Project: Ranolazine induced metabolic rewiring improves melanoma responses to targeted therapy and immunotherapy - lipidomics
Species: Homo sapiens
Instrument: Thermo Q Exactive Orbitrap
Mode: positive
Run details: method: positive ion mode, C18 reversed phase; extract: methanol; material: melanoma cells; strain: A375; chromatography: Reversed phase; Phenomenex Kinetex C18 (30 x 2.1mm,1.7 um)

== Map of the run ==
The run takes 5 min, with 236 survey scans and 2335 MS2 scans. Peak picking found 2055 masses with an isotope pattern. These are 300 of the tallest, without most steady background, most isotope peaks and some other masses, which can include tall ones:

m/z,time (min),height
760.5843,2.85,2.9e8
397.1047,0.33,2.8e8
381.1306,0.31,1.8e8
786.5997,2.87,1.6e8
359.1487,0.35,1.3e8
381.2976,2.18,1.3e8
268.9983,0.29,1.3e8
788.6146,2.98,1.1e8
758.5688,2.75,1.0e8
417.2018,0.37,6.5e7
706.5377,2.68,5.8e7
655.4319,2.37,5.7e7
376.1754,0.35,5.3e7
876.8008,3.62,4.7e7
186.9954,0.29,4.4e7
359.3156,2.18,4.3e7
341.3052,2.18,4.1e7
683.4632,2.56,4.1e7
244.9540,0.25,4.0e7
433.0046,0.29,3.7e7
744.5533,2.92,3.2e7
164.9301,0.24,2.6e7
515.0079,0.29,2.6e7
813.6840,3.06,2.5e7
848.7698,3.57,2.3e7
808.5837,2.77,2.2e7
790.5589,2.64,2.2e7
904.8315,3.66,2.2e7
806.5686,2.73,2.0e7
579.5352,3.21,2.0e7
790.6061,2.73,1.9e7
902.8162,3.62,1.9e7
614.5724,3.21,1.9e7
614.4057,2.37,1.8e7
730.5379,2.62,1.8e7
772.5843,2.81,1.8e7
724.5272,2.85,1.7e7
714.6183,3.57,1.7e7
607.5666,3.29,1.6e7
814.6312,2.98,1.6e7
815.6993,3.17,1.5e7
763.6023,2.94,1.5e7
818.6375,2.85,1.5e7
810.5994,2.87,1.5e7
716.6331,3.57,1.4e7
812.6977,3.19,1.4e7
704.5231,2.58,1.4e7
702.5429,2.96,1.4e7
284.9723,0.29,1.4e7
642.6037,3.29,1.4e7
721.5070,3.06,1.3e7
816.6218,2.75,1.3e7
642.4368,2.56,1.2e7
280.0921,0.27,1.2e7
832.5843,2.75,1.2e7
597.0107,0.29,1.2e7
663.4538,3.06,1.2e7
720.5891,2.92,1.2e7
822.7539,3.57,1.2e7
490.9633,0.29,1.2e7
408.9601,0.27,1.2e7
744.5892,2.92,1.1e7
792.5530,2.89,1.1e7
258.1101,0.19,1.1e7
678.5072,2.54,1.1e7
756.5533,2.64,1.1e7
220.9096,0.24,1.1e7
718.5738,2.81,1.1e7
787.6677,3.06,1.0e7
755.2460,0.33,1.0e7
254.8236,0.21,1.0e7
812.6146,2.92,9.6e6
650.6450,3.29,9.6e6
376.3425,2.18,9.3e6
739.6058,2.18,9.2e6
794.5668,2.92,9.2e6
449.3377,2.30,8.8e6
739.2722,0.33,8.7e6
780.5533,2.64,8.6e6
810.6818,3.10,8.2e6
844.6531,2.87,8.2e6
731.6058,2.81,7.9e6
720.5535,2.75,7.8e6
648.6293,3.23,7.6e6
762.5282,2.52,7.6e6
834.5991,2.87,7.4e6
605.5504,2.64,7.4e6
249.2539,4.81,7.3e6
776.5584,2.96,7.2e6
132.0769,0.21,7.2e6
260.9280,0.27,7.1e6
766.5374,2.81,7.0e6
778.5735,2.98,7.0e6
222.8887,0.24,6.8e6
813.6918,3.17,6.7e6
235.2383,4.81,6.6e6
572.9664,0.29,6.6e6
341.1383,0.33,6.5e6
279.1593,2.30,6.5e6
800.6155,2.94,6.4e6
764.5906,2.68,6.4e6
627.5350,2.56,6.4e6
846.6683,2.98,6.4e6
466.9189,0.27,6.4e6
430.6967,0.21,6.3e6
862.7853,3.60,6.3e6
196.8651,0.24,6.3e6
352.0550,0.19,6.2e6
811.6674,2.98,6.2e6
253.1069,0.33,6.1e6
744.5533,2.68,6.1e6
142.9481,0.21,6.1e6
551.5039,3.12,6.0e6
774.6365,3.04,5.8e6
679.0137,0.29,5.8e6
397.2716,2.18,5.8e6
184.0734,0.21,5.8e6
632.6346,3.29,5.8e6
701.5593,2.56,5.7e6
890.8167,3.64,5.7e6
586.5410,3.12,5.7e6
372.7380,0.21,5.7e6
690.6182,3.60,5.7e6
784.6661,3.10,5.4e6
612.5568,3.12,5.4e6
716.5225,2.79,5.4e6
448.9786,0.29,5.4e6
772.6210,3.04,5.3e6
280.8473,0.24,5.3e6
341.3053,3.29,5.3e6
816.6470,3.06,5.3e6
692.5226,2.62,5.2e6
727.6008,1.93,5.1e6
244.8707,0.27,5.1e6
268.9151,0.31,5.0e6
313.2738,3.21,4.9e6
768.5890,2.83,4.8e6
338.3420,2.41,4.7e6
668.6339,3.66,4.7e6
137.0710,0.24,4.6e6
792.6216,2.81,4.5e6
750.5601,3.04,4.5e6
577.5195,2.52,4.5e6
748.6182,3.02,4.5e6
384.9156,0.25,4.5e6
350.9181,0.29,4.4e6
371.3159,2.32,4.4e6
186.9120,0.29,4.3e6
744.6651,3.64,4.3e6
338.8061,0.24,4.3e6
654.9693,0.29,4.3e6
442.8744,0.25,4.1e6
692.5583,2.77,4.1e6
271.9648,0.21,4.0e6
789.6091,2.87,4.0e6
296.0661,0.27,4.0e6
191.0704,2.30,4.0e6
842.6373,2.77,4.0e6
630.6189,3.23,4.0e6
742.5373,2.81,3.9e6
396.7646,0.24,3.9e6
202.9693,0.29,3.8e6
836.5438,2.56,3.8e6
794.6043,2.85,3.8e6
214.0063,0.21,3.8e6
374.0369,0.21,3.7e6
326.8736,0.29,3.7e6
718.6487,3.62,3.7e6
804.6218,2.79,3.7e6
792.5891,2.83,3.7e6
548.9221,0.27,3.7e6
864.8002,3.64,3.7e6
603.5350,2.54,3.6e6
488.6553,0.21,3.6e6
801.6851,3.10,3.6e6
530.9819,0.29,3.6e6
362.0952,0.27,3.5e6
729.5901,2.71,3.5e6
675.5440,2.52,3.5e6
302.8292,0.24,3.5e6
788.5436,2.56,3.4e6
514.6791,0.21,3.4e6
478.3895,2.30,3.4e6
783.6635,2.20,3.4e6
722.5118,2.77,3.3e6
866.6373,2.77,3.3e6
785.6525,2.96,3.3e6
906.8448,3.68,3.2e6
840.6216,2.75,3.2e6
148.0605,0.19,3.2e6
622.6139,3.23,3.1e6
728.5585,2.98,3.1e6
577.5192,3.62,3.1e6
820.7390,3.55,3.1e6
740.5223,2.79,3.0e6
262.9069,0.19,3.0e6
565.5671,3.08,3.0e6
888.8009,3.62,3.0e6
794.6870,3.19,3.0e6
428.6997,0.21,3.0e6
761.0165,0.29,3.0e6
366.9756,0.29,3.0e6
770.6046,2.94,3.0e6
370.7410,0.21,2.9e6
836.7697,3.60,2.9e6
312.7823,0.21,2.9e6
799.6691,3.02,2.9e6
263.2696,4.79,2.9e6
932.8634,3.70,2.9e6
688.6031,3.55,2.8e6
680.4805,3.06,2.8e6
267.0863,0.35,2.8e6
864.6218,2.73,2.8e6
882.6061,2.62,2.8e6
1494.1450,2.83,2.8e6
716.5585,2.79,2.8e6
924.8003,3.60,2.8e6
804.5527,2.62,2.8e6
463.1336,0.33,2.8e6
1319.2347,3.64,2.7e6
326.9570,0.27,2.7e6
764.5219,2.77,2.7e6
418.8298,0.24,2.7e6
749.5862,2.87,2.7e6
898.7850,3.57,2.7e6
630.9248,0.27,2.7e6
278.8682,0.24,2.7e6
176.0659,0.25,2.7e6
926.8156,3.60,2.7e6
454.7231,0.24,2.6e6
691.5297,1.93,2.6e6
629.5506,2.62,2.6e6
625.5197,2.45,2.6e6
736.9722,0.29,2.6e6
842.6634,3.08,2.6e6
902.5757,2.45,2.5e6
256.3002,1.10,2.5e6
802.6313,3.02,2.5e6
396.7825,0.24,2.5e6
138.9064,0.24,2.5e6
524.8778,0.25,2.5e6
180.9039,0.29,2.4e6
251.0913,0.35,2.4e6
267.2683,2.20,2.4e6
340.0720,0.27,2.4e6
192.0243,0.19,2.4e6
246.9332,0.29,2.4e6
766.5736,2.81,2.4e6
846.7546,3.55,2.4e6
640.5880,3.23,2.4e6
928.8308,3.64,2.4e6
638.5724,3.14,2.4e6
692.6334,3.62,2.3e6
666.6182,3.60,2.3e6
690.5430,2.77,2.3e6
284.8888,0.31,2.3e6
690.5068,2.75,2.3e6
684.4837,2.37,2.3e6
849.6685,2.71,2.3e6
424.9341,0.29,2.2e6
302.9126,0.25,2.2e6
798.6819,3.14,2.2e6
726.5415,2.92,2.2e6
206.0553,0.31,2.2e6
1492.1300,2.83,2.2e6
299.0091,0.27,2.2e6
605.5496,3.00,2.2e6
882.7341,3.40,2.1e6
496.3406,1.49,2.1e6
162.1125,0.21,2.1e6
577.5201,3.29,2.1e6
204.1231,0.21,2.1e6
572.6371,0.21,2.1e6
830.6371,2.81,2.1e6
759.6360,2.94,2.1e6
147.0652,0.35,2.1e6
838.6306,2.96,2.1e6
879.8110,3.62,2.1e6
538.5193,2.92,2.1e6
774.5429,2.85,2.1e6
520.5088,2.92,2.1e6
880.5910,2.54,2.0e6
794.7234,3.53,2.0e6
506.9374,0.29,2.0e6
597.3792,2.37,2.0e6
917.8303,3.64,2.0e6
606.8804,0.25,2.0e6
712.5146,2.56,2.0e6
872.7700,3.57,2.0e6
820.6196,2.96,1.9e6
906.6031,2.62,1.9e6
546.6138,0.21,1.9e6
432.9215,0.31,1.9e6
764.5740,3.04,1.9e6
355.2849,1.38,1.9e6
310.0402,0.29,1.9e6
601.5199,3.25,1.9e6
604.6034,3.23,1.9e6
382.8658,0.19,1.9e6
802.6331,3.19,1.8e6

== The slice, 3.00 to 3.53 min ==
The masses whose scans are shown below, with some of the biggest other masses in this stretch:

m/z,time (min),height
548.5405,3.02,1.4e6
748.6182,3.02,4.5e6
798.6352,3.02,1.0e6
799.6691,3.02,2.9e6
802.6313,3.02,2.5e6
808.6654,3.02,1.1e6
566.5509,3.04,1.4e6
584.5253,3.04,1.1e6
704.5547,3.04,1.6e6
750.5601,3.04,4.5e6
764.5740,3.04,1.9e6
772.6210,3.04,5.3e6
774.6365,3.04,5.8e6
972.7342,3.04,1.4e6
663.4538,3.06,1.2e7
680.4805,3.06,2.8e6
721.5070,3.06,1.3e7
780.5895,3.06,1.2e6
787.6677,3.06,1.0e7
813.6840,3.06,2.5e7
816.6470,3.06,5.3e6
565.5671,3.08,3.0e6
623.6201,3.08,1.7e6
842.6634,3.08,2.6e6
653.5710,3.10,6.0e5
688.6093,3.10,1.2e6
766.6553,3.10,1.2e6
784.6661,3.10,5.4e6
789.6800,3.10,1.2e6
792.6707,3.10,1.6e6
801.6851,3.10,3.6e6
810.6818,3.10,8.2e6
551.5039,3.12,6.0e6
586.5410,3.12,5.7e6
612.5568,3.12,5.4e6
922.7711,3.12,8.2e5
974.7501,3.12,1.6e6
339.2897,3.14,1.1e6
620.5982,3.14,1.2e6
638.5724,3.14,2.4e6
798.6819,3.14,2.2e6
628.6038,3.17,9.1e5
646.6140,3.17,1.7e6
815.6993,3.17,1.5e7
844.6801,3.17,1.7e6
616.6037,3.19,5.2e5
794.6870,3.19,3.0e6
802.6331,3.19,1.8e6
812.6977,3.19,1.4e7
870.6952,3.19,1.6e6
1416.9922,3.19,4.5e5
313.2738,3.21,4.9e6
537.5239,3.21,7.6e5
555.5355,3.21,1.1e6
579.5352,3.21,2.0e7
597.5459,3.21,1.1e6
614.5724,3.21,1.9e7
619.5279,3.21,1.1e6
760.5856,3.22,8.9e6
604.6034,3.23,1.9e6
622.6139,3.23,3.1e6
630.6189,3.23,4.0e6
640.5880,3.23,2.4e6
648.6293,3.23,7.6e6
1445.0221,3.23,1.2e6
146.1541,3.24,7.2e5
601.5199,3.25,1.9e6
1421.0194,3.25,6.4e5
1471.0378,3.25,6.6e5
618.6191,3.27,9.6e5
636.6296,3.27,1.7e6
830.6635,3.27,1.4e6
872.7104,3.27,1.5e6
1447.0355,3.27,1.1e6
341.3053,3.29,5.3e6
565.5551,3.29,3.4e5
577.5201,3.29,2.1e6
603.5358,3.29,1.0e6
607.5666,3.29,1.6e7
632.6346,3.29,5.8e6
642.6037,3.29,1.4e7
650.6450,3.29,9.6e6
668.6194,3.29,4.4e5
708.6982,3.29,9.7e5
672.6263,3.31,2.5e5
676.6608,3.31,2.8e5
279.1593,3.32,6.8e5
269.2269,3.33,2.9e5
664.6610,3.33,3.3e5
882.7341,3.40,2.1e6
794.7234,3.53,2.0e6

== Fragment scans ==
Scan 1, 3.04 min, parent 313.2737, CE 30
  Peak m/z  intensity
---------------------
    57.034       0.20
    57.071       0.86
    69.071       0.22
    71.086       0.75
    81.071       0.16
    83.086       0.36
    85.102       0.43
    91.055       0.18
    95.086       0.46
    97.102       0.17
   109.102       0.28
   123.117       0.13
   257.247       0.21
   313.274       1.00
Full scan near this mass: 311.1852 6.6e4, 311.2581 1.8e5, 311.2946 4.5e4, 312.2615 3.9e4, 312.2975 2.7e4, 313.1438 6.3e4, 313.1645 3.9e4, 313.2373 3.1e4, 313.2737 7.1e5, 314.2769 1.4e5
Ion formula C19H37O3+; adduct and structure open. Likely class: Glycerolipids. May be an in-source fragment.
Annotated peaks:
  m/z 57.034 C3H5O+
  m/z 57.071 C4H9+
  m/z 69.071 C5H9+
  m/z 71.086 C5H11+
  m/z 81.071 C6H9+
  m/z 83.086 C6H11+
  m/z 85.102 C6H13+
  m/z 91.055 C7H7+
  m/z 95.086 C7H11+
  m/z 97.102 C7H13+
  m/z 109.102 C8H13+
  m/z 123.117 C9H15+ loss of C10H22O3
  m/z 313.274 C19H37O3+ (precursor)

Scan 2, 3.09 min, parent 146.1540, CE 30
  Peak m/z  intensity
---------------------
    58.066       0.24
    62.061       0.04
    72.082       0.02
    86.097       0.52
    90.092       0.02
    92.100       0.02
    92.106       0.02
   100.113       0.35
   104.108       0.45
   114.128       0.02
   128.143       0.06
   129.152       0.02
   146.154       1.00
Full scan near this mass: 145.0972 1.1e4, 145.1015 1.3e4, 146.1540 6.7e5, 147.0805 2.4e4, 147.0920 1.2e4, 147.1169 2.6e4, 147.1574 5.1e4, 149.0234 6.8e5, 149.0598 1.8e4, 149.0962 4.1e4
C8H20NO+; most likely C8H19NO as [M+H]+. No structure assigned. Likely class: Organonitrogen compounds.
Ranked candidates for C8H19NO [M+H]+:
  N-ethyl-N-propylpropan-1-amine oxide, CCC[N+]([O-])(CC)CCC: 31%
  CCCC[N+](C)([O-])CCC (in silico): 6%
  other: 63%
Annotated peaks:
  m/z 58.066 C3H8N+ loss of C5H12O
  m/z 62.061 C2H8NO+ loss of C6H12
  m/z 72.082 C4H10N+ loss of C4H10O
  m/z 86.097 C5H12N+ loss of C3H8O
  m/z 90.092 C4H12NO+ loss of C4H8
  m/z 100.113 C6H14N+ loss of C2H6O
  m/z 104.108 C5H14NO+ loss of C3H6
  m/z 128.143 C8H18N+ loss of H2O
  m/z 146.154 C8H20NO+ (precursor)

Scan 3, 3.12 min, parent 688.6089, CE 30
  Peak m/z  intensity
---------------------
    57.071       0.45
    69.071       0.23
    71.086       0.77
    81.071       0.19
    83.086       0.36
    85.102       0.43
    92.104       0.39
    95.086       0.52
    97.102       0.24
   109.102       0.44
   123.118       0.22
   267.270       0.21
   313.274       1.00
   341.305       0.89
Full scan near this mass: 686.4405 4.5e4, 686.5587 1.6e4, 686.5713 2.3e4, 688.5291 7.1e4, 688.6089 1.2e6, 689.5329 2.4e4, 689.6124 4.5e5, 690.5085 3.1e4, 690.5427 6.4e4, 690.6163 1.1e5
C40H82NO7+; most likely C40H78O7 as [M+NH4]+. No structure assigned. Likely class: Glycerolipids.
Ranked candidates for C40H78O7 [M+NH4]+:
  CCCCCCCCCCCCCCCCCC(=O)OCC(O)COCC(O)COC(=O)CCCCCCCCCCCCCCC (in silico): 8%
  CCCCCCCCCCCCCCCCCC(=O)OCC(CO)OC(CO)COC(=O)CCCCCCCCCCCCCCC: 6%
  CC(C)CCCCCCCCCCCCCCC(=O)OCC(O)COCC(O)COC(=O)CCCCCCCCCCCCC(C)C (in silico): 5%
  other: 81%
Annotated peaks:
  m/z 57.071 C4H9+
  m/z 69.071 C5H9+
  m/z 71.086 C5H11+
  m/z 81.071 C6H9+
  m/z 83.086 C6H11+
  m/z 85.102 C6H13+
  m/z 95.086 C7H11+
  m/z 97.102 C7H13+
  m/z 109.102 C8H13+
  m/z 123.118 C9H15+
  m/z 267.270 C18H35O+

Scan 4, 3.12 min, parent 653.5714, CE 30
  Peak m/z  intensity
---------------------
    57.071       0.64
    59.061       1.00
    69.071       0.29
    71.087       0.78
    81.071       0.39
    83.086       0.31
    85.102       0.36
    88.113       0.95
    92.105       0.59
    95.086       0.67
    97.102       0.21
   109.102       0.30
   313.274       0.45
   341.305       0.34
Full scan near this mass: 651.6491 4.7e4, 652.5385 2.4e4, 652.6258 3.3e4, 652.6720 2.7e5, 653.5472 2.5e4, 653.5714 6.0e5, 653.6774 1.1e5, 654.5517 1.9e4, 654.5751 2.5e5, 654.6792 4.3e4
Best ion formula, uncertain: C40H77O6+.
Annotated peaks:
  m/z 57.071 C4H9+
  m/z 69.071 C5H9+
  m/z 71.087 C5H11+
  m/z 81.071 C6H9+
  m/z 83.086 C6H11+
  m/z 85.102 C6H13+
  m/z 95.086 C7H11+
  m/z 97.102 C7H13+
  m/z 109.102 C8H13+
  m/z 313.274 C19H37O3+

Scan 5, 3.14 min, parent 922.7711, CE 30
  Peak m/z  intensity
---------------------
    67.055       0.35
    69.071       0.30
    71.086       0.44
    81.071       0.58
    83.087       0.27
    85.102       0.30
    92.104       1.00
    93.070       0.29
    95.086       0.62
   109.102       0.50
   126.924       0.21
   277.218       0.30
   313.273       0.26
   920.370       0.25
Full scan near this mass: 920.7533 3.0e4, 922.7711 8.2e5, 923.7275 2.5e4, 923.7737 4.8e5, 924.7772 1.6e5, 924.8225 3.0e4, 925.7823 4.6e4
By mass alone: 109.102 C8H13+, 95.086 C7H11+, 93.070 C7H9+, 85.102 C6H13+, 83.087 C6H11+, 81.071 C6H9+, 71.086 C5H11+, 69.071 C5H9+, 67.055 C5H7+.

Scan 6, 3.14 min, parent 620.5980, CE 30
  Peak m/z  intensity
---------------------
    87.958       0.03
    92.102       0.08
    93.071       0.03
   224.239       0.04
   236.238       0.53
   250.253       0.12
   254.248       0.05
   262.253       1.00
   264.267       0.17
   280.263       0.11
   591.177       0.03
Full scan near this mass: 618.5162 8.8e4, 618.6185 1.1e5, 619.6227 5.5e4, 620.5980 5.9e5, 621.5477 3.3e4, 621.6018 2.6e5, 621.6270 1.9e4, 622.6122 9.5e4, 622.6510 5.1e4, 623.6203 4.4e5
Ion formula C40H78NO3+; adduct and structure open.

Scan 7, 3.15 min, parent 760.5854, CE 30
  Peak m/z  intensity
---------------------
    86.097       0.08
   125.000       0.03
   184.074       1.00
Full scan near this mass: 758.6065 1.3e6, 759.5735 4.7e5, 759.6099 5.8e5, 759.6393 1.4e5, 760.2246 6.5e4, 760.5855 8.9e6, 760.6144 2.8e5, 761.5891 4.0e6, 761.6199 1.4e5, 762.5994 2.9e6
Lipid: PC 34:1 (C42H82NO8P, [M+H]+).
Annotated peaks:
  m/z 86.097 C5H12N+
  m/z 184.074 C5H15NO4P+

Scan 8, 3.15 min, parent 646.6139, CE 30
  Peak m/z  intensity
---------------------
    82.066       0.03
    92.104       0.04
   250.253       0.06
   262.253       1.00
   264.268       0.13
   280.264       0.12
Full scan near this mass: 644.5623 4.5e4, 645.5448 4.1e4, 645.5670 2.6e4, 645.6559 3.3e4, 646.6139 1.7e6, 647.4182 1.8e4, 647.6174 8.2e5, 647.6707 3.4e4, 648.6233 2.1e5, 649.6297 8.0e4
Best ion formula, uncertain: C42H80NO3+. This ion alone may not settle the call.

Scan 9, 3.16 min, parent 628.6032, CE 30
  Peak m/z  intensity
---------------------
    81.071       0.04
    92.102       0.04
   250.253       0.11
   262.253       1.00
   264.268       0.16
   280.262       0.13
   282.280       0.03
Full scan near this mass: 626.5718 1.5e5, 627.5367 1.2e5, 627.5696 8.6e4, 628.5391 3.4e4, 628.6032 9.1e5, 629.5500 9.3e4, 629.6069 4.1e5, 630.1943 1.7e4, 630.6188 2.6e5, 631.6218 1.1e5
Ion formula C42H78NO2+; adduct and structure open. This ion alone may not settle the call.

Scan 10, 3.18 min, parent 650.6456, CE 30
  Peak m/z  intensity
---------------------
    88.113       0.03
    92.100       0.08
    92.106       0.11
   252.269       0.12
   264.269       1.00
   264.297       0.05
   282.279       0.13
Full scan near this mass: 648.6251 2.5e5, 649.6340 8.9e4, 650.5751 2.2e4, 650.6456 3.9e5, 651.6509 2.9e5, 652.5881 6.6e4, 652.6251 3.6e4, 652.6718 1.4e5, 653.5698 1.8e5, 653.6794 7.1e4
ceramide; Cer 18:1;O2/24:0; C42H83NO3; [M+H]+.
Annotated peaks:
  m/z 252.269 C17H34N+

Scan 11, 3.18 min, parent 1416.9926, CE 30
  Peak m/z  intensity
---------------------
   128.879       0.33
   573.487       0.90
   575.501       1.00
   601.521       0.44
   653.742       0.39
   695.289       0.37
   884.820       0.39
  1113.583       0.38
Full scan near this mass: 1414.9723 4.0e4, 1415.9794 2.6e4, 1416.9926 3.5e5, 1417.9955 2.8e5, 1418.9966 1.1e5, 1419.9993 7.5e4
Best ion formula, uncertain: C77H144NO17P2+. Much of the strong signal is not assigned to this ion.

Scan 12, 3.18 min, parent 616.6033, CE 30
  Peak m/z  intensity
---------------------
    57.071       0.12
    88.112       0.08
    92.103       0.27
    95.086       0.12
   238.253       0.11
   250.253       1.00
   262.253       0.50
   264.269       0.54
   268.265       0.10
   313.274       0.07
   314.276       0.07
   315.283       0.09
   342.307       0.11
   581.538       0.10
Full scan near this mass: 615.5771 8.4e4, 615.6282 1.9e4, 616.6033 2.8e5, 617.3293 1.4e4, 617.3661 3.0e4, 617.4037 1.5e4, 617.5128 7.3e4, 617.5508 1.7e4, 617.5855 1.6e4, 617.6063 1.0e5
ceramide; Cer 41:2;O2; C41H79NO3; [M+H-H2O]+.
Annotated peaks:
  m/z 57.071 C4H9+
  m/z 88.112 C5H14N+
  m/z 95.086 C7H11+
  m/z 264.269 C18H34N+
  m/z 268.265 C17H34NO+

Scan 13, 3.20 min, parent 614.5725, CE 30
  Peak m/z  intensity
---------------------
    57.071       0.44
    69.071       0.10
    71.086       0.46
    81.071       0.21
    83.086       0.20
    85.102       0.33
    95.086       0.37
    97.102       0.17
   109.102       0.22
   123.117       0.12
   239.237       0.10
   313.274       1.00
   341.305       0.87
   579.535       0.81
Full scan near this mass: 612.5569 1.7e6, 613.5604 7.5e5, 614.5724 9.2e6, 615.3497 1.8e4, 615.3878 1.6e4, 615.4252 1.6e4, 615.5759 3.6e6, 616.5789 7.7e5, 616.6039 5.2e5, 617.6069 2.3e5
The fragments point to diacylglycerol: DG 16:0_18:0, C37H72O5, [M+NH4]+.
Annotated peaks:
  m/z 57.071 C4H9+
  m/z 69.071 C5H9+
  m/z 71.086 C5H11+
  m/z 81.071 C6H9+
  m/z 83.086 C6H11+
  m/z 85.102 C6H13+
  m/z 95.086 C7H11+
  m/z 97.102 C7H13+
  m/z 109.102 C8H13+
  m/z 123.117 C9H15+

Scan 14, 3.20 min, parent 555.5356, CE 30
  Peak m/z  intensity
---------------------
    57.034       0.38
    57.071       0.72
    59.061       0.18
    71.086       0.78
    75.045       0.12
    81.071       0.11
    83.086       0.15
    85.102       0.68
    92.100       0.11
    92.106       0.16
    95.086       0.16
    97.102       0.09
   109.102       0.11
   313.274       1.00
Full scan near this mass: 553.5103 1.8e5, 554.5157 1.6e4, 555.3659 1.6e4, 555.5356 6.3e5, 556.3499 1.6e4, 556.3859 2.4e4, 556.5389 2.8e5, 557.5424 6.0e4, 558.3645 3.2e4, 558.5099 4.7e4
Ion formula C35H71O4+; adduct and structure open. Likely class: Glycerolipids.
Annotated peaks:
  m/z 57.034 C3H5O+
  m/z 57.071 C4H9+
  m/z 71.086 C5H11+
  m/z 75.045 C3H7O2+
  m/z 81.071 C6H9+
  m/z 83.086 C6H11+
  m/z 85.102 C6H13+
  m/z 95.086 C7H11+
  m/z 97.102 C7H13+
  m/z 109.102 C8H13+

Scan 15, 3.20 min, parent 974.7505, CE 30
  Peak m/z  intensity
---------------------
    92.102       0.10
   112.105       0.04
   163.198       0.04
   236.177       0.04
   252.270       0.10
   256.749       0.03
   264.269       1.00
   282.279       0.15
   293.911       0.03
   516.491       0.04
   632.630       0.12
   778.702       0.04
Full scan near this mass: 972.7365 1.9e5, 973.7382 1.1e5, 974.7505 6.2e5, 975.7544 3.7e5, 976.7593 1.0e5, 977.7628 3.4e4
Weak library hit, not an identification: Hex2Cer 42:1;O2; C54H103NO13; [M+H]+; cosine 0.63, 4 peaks.

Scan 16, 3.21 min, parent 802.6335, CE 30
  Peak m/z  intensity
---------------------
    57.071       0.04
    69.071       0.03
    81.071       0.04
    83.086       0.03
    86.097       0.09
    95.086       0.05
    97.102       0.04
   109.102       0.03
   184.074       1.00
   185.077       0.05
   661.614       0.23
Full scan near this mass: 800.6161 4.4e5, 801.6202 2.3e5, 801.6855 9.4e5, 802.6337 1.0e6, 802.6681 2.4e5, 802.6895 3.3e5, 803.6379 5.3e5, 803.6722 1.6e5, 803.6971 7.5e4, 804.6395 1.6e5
Ion formula C45H89NO8P+; adduct and structure open. Likely class: Glycerophospholipids.
Annotated peaks:
  m/z 57.071 C4H9+
  m/z 81.071 C6H9+
  m/z 86.097 C5H12N+
  m/z 95.086 C7H11+
  m/z 97.102 C7H13+
  m/z 184.074 C5H15NO4P+
  m/z 661.614 C43H81O4+ loss of C2H8NO4P

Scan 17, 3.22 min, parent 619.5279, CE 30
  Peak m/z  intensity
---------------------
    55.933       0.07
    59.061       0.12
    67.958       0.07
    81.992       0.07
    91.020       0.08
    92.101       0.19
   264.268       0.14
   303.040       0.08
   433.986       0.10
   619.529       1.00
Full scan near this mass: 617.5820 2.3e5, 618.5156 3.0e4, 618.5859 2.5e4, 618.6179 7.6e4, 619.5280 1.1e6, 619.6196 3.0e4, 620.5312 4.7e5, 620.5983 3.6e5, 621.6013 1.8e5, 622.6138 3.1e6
Comes out with scan 13, and together they fit one molecule, C37H72O5, as [M+NH4]+ there and [M+Na]+ here. That would make the ion C37H72NaO5+.

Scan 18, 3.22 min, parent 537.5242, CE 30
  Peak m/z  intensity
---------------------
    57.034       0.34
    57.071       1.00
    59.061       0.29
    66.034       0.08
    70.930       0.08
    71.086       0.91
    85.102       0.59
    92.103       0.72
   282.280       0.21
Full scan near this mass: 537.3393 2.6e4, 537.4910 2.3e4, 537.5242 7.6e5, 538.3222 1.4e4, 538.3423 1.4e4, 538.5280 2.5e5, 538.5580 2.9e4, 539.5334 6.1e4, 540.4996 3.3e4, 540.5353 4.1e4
Best ion formula, uncertain: C35H69O3+.
Annotated peaks:
  m/z 57.034 C3H5O+
  m/z 57.071 C4H9+
  m/z 71.086 C5H11+
  m/z 85.102 C6H13+

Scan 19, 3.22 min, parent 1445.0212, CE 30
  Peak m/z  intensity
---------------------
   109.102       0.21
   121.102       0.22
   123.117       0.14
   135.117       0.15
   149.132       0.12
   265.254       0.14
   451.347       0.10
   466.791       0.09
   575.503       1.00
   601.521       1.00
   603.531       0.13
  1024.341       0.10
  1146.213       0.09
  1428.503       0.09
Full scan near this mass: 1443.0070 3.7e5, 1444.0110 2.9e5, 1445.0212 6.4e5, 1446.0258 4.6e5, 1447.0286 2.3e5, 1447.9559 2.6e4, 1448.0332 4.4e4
Ion formula C79H148NO17P2+; adduct and structure open. Much of the strong signal is not assigned to this ion.

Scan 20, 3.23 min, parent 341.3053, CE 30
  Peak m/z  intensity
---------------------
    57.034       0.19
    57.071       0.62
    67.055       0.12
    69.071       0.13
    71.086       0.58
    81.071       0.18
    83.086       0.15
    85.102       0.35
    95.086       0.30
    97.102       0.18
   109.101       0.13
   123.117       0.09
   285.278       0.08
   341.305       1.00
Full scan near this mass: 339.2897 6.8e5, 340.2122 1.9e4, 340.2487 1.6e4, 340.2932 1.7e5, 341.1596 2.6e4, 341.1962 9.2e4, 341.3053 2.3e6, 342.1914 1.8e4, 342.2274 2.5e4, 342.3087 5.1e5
Ion formula C21H41O3+; adduct and structure open. Likely class: Glycerolipids. May be an in-source fragment.
Annotated peaks:
  m/z 57.034 C3H5O+
  m/z 57.071 C4H9+
  m/z 67.055 C5H7+
  m/z 69.071 C5H9+
  m/z 71.086 C5H11+
  m/z 81.071 C6H9+
  m/z 83.086 C6H11+
  m/z 85.102 C6H13+
  m/z 95.086 C7H11+
  m/z 97.102 C7H13+
  m/z 109.101 C8H13+
  m/z 123.117 C9H15+
  m/z 341.305 C21H41O3+ (precursor)

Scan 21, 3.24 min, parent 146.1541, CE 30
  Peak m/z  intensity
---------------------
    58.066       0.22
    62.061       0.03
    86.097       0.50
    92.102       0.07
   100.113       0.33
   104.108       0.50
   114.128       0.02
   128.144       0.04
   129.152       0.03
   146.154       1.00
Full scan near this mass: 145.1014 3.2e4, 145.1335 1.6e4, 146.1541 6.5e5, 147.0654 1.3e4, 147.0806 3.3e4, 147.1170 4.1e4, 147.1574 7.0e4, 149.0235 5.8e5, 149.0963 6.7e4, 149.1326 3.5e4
C8H20NO+; most likely C8H19NO as [M+H]+. No structure assigned. Likely class: Organonitrogen compounds.
Ranked candidates for C8H19NO [M+H]+:
  N-ethyl-N-propylpropan-1-amine oxide, CCC[N+]([O-])(CC)CCC: 31%
  CCCC[N+](C)([O-])CCC (in silico): 6%
  other: 63%
Annotated peaks:
  m/z 58.066 C3H8N+ loss of C5H12O
  m/z 62.061 C2H8NO+ loss of C6H12
  m/z 86.097 C5H12N+ loss of C3H8O
  m/z 100.113 C6H14N+ loss of C2H6O
  m/z 104.108 C5H14NO+ loss of C3H6
  m/z 128.144 C8H18N+ loss of H2O
  m/z 146.154 C8H20NO+ (precursor)

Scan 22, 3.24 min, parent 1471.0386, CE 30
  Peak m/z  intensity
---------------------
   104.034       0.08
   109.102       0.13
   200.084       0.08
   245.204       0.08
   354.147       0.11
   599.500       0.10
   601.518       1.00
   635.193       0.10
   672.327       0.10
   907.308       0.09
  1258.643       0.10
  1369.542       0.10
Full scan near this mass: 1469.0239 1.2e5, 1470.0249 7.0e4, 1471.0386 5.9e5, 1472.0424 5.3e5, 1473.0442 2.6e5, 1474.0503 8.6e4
Best ion formula, uncertain: C81H150NO17P2+. Much of the strong signal is not assigned to this ion.

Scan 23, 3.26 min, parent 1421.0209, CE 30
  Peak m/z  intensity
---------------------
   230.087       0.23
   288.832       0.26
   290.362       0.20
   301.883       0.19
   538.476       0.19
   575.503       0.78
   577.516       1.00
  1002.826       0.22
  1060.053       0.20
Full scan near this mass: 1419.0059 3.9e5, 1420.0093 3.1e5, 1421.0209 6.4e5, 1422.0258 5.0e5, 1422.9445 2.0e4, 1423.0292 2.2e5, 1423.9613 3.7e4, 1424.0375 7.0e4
Best ion formula, uncertain: C77H148NO17P2+. Much of the strong signal is not assigned to this ion.

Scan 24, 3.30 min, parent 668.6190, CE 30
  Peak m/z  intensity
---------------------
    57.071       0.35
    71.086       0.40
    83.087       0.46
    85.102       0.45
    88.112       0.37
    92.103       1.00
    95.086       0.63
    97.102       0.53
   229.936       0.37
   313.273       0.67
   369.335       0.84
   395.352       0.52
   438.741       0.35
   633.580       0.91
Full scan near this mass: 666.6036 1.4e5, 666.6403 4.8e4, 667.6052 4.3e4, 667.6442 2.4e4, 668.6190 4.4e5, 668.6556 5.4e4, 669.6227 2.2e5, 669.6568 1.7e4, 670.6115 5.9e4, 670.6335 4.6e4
Best ion formula, uncertain: C41H82NO5+.

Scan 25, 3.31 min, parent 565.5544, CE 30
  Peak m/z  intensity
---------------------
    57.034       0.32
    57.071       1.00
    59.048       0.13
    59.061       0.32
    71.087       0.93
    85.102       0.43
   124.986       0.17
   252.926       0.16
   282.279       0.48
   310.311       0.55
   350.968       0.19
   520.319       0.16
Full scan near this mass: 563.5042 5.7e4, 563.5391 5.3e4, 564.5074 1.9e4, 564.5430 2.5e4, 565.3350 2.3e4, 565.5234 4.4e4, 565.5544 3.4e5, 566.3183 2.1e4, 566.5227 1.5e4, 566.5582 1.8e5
By mass alone: 85.102 C6H13+, 71.087 C5H11+, 59.061 C2H7N2+, 57.071 C4H9+, 57.034 C3H5O+.

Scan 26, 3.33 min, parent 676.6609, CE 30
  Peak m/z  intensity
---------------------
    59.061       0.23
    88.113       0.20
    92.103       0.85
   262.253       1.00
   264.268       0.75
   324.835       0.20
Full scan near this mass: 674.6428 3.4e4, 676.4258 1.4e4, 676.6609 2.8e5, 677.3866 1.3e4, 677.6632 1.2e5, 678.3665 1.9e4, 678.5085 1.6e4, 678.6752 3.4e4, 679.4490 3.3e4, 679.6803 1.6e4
Best ion formula, uncertain: C44H86NO3+.

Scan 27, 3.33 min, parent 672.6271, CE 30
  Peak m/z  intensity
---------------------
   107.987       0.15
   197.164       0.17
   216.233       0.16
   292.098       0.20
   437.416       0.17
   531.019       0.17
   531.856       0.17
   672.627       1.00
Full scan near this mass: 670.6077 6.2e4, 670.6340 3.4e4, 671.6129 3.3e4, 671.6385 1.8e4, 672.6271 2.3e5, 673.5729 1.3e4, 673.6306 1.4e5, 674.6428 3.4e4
Comes out with scan 10, and together they fit one molecule, C42H83NO3, as [M+H]+ there and [M+Na]+ here. That would make the ion C42H83NNaO3+.

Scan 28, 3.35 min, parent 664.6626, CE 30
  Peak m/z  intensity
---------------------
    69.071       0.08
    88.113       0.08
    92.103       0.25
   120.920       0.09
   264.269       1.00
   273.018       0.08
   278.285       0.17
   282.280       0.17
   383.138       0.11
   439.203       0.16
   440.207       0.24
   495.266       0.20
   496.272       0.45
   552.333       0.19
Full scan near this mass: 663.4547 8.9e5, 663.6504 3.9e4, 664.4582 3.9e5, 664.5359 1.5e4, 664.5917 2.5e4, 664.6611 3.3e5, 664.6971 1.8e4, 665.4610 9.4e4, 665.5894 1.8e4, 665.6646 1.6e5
By mass alone: 88.113 C5H14N+, 69.071 C5H9+. The spectrum may be mixed.

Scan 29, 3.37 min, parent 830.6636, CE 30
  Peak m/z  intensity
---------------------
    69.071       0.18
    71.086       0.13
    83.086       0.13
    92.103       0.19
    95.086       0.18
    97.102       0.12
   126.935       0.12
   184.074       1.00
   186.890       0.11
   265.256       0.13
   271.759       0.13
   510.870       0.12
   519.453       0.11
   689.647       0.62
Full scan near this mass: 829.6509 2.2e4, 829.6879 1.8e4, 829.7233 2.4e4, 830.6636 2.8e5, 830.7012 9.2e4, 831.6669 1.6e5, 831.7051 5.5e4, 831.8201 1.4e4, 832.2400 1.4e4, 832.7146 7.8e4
Ion formula C47H93NO8P+; adduct and structure open. Likely class: Glycerophospholipids. This scan alone may not settle the call.
Annotated peaks:
  m/z 69.071 C5H9+
  m/z 71.086 C5H11+
  m/z 83.086 C6H11+
  m/z 95.086 C7H11+
  m/z 97.102 C7H13+
  m/z 184.074 C5H15NO4P+
  m/z 689.647 C45H85O4+ loss of C2H8NO4P

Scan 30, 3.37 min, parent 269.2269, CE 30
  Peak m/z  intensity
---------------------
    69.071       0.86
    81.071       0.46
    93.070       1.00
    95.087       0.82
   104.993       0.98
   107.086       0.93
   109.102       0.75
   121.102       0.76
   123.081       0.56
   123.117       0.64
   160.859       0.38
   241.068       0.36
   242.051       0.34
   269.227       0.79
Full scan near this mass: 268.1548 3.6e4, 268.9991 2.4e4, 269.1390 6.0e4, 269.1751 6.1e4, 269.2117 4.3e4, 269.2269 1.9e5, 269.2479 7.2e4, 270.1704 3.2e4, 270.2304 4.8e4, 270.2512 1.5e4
Best ion formula, uncertain: C20H29+. The spectrum may be mixed.
Annotated peaks:
  m/z 69.071 C5H9+
  m/z 81.071 C6H9+ loss of C14H20
  m/z 93.070 C7H9+ loss of C13H20
  m/z 95.087 C7H11+ loss of C13H18
  m/z 107.086 C8H11+ loss of C12H18
  m/z 109.102 C8H13+ loss of C12H16
  m/z 121.102 C9H13+ loss of C11H16
  m/z 123.117 C9H15+ loss of C11H14
  m/z 269.227 C20H29+ (precursor)

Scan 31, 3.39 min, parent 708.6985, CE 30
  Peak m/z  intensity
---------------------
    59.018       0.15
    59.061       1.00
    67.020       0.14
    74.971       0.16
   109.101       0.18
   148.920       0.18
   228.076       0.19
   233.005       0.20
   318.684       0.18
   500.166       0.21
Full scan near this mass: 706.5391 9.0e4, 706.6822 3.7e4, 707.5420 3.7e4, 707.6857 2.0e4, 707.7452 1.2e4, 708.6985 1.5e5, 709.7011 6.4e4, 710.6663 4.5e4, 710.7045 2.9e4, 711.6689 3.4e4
By mass alone: 109.101 C8H13+, 59.061 C2H7N2+.

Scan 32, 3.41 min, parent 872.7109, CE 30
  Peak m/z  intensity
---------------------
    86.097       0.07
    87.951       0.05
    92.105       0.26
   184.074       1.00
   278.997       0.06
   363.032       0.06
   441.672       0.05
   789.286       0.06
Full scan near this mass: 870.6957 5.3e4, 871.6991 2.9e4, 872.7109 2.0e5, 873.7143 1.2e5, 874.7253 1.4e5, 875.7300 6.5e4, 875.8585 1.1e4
Level 3: PC 42:1 | C50H98NO8P | [M+H]+.
Annotated peaks:
  m/z 86.097 C5H12N+
  m/z 184.074 C5H15NO4P+

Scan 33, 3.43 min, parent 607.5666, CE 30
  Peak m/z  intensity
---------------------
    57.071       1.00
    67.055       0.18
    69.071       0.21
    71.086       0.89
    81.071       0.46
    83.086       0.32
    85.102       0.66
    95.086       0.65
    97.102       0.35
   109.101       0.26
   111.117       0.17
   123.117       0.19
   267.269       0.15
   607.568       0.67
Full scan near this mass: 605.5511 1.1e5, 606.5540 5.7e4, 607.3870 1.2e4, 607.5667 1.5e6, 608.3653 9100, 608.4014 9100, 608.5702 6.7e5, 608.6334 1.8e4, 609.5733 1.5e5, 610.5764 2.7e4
Ion formula C39H75O4+; adduct and structure open. Likely class: Glycerolipids.
Annotated peaks:
  m/z 57.071 C4H9+
  m/z 67.055 C5H7+
  m/z 69.071 C5H9+
  m/z 71.086 C5H11+
  m/z 81.071 C6H9+
  m/z 83.086 C6H11+
  m/z 85.102 C6H13+
  m/z 95.086 C7H11+
  m/z 97.102 C7H13+
  m/z 109.101 C8H13+
  m/z 111.117 C8H15+
  m/z 123.117 C9H15+
  m/z 607.568 C39H75O4+ (precursor)

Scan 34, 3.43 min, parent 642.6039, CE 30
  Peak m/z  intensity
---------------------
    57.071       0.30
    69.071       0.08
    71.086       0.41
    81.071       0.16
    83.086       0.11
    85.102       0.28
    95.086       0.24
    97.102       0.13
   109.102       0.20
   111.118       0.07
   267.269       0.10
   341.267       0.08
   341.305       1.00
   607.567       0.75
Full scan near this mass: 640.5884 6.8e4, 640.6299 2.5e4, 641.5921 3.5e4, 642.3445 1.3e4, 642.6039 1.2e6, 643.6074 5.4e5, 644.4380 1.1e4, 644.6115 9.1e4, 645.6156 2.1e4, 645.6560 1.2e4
diacylglycerol; DG 18:0_18:0; C39H76O5; [M+NH4]+.
Annotated peaks:
  m/z 57.071 C4H9+
  m/z 69.071 C5H9+
  m/z 71.086 C5H11+
  m/z 81.071 C6H9+
  m/z 83.086 C6H11+
  m/z 85.102 C6H13+
  m/z 95.086 C7H11+
  m/z 97.102 C7H13+
  m/z 109.102 C8H13+
  m/z 111.118 C8H15+
  m/z 267.269 C18H35O+

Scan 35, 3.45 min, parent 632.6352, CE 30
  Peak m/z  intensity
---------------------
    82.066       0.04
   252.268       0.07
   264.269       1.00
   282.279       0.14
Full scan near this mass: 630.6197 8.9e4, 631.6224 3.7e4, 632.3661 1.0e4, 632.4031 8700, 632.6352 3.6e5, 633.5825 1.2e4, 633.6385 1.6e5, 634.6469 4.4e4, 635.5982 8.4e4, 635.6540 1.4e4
Ion formula C42H82NO2+; adduct and structure open.

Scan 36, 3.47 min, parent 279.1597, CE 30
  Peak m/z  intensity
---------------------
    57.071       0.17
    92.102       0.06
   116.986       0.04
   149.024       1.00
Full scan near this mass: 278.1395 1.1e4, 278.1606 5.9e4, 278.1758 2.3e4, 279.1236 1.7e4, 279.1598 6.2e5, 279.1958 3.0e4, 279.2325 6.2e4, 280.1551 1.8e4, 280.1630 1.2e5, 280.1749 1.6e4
[M+H]+ of C16H22O4; best candidate, uncertain: MEHP, CCCCC(CC)COC(=O)c1ccccc1C(=O)O. Likely class: Benzene and substituted derivatives.
Ranked candidates for C16H22O4 [M+H]+:
  MEHP, CCCCC(CC)COC(=O)c1ccccc1C(=O)O: 54%
  Dibutyl phthalate, CCCCOC(=O)c1ccccc1C(=O)OCCCC: 8%
  Octyl hydrogen phthalate, CCCCCCCCOC(=O)c1ccccc1C(=O)O: 6%
  Diisobutyl phthalate, CC(C)COC(=O)c1ccccc1C(=O)OCC(C)C: 4%
  other: 28%
Annotated peaks:
  m/z 57.071 C4H9+
  m/z 149.024 C8H5O3+ loss of C8H18O

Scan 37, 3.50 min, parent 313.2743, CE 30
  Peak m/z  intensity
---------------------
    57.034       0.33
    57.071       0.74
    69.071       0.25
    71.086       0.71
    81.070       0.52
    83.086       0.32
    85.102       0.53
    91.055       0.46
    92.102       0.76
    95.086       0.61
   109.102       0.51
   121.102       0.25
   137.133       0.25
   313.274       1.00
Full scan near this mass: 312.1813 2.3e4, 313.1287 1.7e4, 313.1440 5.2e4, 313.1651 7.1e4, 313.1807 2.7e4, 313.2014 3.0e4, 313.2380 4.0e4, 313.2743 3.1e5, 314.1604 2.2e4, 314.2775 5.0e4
Ion formula C19H37O3+; adduct and structure open. Likely class: Glycerolipids.
Annotated peaks:
  m/z 57.034 C3H5O+
  m/z 57.071 C4H9+
  m/z 69.071 C5H9+
  m/z 71.086 C5H11+
  m/z 81.070 C6H9+
  m/z 83.086 C6H11+
  m/z 85.102 C6H13+
  m/z 91.055 C7H7+
  m/z 95.086 C7H11+
  m/z 109.102 C8H13+
  m/z 121.102 C9H13+
  m/z 137.133 C10H17+ loss of C9H20O3
  m/z 313.274 C19H37O3+ (precursor)

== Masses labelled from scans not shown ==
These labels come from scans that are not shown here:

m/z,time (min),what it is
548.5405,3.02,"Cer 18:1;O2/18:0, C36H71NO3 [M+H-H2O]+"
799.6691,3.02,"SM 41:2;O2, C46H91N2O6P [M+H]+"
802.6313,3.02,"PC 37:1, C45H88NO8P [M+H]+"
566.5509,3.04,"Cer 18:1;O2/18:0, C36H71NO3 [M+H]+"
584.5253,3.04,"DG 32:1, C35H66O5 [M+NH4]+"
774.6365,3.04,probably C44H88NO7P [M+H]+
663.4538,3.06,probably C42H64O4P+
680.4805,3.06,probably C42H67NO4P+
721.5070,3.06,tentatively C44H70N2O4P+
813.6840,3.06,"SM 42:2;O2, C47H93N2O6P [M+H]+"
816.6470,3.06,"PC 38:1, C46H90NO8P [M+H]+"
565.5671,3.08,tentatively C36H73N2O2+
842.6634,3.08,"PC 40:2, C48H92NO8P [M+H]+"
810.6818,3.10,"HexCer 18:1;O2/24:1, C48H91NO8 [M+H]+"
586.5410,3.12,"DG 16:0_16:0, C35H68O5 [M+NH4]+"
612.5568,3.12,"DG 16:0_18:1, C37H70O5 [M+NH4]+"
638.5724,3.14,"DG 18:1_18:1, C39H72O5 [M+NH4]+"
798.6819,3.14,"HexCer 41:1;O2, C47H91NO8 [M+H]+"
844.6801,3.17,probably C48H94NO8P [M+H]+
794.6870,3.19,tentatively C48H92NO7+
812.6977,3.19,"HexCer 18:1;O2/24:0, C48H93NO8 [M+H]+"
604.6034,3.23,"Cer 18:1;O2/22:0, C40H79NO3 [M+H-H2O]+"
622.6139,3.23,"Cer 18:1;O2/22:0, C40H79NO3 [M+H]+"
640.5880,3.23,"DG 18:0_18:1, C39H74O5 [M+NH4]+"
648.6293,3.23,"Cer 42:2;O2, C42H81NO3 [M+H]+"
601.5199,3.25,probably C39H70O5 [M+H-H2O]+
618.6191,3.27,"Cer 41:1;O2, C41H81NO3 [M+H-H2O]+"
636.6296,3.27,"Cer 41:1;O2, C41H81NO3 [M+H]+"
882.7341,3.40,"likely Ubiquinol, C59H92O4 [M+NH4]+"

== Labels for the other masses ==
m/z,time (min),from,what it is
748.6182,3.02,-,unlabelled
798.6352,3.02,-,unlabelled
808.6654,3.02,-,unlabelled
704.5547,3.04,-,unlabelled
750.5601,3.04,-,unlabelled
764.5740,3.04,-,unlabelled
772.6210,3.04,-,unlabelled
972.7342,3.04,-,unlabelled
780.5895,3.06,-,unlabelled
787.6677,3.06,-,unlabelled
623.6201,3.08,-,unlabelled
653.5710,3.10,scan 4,tentatively C40H77O6+
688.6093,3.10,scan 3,probably C40H78O7 [M+NH4]+
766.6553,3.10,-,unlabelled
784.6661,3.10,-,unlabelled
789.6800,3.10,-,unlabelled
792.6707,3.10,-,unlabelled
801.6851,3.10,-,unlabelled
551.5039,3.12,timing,probably [M+H-H2O]+ of the molecule that gives 586.5410 (DG 16:0_16:0)
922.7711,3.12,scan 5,unlabelled
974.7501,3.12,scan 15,unlabelled
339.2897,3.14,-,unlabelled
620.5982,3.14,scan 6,probably C40H78NO3+
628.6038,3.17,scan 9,probably C42H78NO2+
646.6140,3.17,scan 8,tentatively C42H80NO3+
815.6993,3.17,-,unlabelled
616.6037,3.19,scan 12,"Cer 41:2;O2, C41H79NO3 [M+H-H2O]+"
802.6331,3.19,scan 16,C45H89NO8P+
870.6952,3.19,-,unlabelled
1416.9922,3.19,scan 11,tentatively C77H144NO17P2+ (the spectrum may be mixed)
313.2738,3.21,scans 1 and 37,C19H37O3+
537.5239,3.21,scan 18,tentatively C35H69O3+
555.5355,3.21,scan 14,C35H71O4+
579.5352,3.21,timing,probably [M+H-H2O]+ of the molecule that gives 614.5724 (DG 16:0_18:0)
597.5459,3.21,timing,probably [M+H]+ of the molecule that gives 614.5724 (DG 16:0_18:0)
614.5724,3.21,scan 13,"DG 16:0_18:0, C37H72O5 [M+NH4]+"
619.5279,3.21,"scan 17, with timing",probably [M+Na]+ of the molecule that gives 614.5724 (DG 16:0_18:0)
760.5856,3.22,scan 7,"PC 34:1, C42H82NO8P [M+H]+"
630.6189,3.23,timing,probably [M+H-H2O]+ of the molecule that gives 648.6293 (Cer 42:2;O2)
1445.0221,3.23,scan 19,probably C79H148NO17P2+ (the spectrum may be mixed)
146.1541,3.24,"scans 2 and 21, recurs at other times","probably C8H19NO [M+H]+ (perhaps background, or a peak's tail)"
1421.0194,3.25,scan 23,tentatively C77H148NO17P2+ (the spectrum may be mixed)
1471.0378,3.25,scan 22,tentatively C81H150NO17P2+ (the spectrum may be mixed)
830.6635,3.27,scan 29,probably C47H93NO8P+
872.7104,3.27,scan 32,"PC 42:1, C50H98NO8P [M+H]+"
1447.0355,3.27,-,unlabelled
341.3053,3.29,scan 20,C21H41O3+
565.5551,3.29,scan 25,unlabelled
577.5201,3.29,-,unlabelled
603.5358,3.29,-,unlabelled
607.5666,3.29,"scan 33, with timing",probably [M+H-H2O]+ of the molecule that gives 642.6037 (DG 18:0_18:0)
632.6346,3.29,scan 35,probably C42H82NO2+
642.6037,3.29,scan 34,"DG 18:0_18:0, C39H76O5 [M+NH4]+"
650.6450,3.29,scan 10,"Cer 18:1;O2/24:0, C42H83NO3 [M+H]+"
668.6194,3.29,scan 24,tentatively C41H82NO5+
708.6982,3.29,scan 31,unlabelled
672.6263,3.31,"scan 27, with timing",probably [M+Na]+ of the molecule that gives 650.6450 (Cer 18:1;O2/24:0)
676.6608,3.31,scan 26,tentatively C44H86NO3+
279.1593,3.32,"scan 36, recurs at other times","tentatively MEHP, C16H22O4 [M+H]+, usually a lab contaminant (perhaps background, or a peak's tail)"
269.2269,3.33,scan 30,tentatively C20H29+ (the spectrum may be mixed)
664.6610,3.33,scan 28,unlabelled
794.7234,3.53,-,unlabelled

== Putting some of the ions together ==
- At 3.12 min, 2 masses probably come from one molecule, DG 16:0_16:0 (C35H68O5): 586.5410 [M+NH4]+ and 551.5039 [M+H-H2O]+.
- At 3.21 min, 4 masses probably come from one molecule, DG 16:0_18:0 (C37H72O5): 614.5724 [M+NH4]+, 597.5459 [M+H]+, 619.5279 [M+Na]+ and 579.5352 [M+H-H2O]+.
- At 3.23 min, 2 masses probably come from one molecule, Cer 42:2;O2 (C42H81NO3): 648.6293 [M+H]+ and 630.6189 [M+H-H2O]+.
- At 3.29 min, 2 masses probably come from one molecule, DG 18:0_18:0 (C39H76O5): 642.6037 [M+NH4]+ and 607.5666 [M+H-H2O]+.
- At 3.29 min, 2 masses probably come from one molecule, Cer 18:1;O2/24:0 (C42H83NO3): 650.6450 [M+H]+ and 672.6263 [M+Na]+.